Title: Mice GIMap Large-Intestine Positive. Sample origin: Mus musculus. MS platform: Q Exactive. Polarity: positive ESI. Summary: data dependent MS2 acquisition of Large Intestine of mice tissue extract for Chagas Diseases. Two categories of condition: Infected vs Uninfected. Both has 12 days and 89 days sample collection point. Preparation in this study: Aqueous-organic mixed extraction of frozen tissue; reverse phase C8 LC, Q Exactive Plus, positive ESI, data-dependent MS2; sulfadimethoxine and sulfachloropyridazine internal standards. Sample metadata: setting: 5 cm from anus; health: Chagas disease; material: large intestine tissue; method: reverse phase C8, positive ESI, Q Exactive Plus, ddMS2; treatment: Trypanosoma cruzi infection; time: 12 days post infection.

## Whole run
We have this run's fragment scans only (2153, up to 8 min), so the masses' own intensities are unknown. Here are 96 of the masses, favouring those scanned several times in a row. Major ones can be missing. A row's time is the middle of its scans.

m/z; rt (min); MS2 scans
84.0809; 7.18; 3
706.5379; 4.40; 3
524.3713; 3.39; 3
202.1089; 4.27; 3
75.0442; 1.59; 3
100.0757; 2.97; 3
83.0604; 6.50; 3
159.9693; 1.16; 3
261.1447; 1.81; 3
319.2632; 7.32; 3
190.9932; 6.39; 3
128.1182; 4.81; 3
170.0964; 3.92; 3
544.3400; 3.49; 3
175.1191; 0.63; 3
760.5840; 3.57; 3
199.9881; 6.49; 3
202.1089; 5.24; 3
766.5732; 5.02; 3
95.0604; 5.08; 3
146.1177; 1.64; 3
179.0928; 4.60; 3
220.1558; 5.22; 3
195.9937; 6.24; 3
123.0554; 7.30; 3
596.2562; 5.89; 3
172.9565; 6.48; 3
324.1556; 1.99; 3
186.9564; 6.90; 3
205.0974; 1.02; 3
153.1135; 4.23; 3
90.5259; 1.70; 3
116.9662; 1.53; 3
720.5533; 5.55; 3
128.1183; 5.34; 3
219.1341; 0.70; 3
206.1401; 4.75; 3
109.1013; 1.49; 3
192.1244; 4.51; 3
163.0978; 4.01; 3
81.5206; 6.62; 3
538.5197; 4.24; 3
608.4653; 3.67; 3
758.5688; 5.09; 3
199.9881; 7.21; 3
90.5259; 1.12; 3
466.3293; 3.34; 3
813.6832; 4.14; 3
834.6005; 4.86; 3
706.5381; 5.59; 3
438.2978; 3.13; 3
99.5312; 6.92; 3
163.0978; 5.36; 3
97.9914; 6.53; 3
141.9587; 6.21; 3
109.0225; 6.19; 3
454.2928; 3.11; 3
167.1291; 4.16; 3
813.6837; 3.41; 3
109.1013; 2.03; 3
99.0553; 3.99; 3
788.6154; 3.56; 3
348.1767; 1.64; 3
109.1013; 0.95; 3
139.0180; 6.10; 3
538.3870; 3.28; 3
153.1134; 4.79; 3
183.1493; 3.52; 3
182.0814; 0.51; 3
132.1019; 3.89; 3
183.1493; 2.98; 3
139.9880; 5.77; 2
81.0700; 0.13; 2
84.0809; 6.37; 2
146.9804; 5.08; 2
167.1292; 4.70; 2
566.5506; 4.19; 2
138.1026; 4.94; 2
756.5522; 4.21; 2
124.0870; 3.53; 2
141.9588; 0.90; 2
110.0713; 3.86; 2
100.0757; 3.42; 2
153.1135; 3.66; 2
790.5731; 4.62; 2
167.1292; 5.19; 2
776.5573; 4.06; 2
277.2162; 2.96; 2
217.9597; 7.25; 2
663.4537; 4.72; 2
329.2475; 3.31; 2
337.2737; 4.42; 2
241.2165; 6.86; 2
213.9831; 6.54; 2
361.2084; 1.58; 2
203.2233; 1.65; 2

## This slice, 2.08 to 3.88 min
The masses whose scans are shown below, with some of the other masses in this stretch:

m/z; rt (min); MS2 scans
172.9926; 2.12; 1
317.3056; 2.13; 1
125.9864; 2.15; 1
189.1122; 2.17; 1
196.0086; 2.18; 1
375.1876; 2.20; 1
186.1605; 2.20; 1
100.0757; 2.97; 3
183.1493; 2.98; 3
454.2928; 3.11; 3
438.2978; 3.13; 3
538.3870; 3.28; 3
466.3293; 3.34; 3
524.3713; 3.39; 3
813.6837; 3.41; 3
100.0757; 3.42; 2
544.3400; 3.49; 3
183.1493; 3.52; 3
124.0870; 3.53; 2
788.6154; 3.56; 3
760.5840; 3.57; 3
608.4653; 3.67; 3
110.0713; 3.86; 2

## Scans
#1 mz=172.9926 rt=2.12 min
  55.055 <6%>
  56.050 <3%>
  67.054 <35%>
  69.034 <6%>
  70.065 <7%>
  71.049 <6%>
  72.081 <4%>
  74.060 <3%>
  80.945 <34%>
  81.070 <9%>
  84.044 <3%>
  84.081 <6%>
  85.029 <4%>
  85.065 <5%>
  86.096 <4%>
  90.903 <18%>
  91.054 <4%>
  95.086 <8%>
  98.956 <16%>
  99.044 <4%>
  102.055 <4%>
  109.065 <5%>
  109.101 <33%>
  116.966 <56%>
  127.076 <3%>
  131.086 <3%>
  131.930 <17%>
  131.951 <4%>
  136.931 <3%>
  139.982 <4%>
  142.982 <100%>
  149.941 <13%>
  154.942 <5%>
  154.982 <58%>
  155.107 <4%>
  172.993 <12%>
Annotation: Precursor loses H2O to 154.982, CH2O to 142.982. No formula scored well. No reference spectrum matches.

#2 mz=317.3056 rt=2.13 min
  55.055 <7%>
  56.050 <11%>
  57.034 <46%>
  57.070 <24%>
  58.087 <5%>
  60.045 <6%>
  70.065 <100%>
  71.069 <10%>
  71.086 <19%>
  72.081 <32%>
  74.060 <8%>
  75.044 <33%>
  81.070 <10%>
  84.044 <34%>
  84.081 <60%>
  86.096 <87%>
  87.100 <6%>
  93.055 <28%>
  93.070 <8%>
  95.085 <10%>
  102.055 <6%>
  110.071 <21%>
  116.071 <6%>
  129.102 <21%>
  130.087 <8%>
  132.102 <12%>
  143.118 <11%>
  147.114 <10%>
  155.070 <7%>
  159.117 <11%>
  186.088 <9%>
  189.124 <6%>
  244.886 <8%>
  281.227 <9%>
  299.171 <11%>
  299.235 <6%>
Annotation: By mass alone: 86.096 C5H12N+, 84.081 C5H10N+, 84.044 C4H6NO+, 70.065 C4H8N+, 57.034 C3H5O+. Often a marker: 86.096 (leucine or isoleucine immonium), 84.081 (lysine or pipecolate immonium), 84.044 (glutamate or glutamine fragment); isomers are possible. No formula scored well. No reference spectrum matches.

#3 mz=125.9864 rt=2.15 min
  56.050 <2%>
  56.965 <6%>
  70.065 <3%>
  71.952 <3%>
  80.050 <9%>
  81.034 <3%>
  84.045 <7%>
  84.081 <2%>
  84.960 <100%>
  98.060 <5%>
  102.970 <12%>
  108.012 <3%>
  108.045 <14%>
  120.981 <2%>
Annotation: Likely calcium adduct ion: CaC3H4NO2+. Confidence 0.65.

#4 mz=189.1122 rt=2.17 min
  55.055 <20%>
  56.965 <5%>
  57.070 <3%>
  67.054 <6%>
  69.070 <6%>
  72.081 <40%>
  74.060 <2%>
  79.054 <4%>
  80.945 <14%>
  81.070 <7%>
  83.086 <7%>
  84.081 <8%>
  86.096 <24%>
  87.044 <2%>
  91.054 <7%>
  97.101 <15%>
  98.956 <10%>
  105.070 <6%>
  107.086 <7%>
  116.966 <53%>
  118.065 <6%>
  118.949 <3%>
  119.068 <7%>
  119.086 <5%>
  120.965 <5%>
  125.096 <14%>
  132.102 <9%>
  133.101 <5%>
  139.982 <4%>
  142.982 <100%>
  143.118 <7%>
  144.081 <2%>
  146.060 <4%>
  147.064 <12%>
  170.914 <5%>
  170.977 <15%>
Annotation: Precursor loses CH2O2 + H2O to 125.096. By mass alone: 125.096 C8H13O+, 97.101 C7H13+, 86.096 C5H12N+, 72.081 C4H10N+, 55.055 C4H7+. Often a marker: 86.096 (leucine or isoleucine immonium); isomers are possible. No formula scored well. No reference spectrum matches.

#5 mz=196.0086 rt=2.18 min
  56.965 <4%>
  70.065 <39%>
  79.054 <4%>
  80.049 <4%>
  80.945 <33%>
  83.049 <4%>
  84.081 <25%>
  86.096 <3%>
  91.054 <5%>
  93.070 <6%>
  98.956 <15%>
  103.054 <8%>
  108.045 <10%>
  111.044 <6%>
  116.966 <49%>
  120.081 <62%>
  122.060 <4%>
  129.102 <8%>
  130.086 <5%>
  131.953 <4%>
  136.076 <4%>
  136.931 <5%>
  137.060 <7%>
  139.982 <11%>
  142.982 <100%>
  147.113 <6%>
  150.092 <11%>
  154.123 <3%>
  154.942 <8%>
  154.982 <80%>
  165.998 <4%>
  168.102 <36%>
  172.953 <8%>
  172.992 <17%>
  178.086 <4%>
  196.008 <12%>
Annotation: Reads as metal adduct ion. Confidence 0.66.

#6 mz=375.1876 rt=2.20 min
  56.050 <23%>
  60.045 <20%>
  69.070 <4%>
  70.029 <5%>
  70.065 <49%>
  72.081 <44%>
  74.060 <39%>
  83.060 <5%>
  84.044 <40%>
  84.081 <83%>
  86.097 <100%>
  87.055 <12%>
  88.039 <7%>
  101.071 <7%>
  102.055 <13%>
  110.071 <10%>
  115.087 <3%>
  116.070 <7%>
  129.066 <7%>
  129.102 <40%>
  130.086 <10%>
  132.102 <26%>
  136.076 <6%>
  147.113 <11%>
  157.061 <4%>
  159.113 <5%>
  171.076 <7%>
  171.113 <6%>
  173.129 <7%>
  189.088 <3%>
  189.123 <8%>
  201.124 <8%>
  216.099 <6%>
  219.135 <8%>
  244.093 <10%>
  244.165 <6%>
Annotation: Fragments: 86.097 C5H12N+, 84.081 C5H10N+, 70.065 C4H8N+. Ion C15H27N4O7+, likely [M+H]+ of C15H26N4O7; structure open. Confidence 0.79.
Structure candidates for C15H26N4O7 [M+H]+, most likely first: Gln-Asp-Ile, CCC(C)C(NC(=O)C(CC(=O)O)NC(=O)C(N)CCC(N)=O)C(=O)O 0.07; Asn-Glu-Ile, CCC(C)C(NC(=O)C(CCC(=O)O)NC(=O)C(N)CC(N)=O)C(=O)O 0.03; other 0.90

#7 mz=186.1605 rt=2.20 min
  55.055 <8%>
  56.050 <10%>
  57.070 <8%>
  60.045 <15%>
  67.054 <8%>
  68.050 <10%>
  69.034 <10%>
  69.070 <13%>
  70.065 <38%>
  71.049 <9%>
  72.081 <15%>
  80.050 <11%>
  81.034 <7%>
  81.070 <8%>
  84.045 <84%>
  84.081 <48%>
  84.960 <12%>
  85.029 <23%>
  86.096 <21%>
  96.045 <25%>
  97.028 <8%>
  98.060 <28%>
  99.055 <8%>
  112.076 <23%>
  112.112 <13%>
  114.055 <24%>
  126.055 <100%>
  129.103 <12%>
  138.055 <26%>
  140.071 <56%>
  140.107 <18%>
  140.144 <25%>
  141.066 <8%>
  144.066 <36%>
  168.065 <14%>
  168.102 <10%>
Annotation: Tentative composition C9H20N3O+. Another ion of the same compound would help confirm this. Confidence 0.58.

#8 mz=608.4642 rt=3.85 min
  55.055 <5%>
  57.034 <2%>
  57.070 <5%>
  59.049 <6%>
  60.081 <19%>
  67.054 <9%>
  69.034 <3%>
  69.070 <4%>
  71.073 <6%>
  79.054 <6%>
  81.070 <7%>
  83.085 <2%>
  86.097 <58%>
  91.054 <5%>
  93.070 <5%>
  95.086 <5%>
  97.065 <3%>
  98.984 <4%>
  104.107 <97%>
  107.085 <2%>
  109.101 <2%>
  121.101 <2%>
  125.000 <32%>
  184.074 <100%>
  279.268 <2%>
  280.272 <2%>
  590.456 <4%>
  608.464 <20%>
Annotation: Assigned product ions: 184.074 C5H15NO4P+, 125.000 C2H6O4P+, 104.107 C5H14NO+, 86.097 C5H12N+. Fragments are those of a lysophosphatidylcholine. Mass fits LPC 24:0, C32H66NO7P, as [M+H]+.

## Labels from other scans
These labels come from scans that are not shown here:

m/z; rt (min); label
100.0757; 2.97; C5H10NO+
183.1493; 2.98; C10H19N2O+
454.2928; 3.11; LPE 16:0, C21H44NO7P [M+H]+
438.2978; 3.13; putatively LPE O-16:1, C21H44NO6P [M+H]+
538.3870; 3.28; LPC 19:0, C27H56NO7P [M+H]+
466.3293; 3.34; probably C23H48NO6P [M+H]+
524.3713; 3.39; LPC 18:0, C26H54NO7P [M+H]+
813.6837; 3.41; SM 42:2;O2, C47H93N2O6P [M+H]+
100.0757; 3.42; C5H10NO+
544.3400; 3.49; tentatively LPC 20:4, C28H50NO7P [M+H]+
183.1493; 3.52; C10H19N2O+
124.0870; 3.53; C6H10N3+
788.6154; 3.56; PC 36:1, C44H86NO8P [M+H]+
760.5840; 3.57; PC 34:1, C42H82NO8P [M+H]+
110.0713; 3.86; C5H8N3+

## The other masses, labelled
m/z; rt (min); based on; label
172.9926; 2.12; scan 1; unknown
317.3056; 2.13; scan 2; unknown
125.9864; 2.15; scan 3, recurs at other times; probably a calcium adduct ion (perhaps background, or a peak's tail)
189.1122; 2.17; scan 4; unknown
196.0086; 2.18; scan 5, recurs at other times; probably a metal adduct ion (perhaps background, or a peak's tail)
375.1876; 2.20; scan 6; probably C15H26N4O7 [M+H]+
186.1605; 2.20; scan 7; tentatively C9H20N3O+
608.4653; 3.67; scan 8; LPC 24:0, C32H66NO7P [M+H]+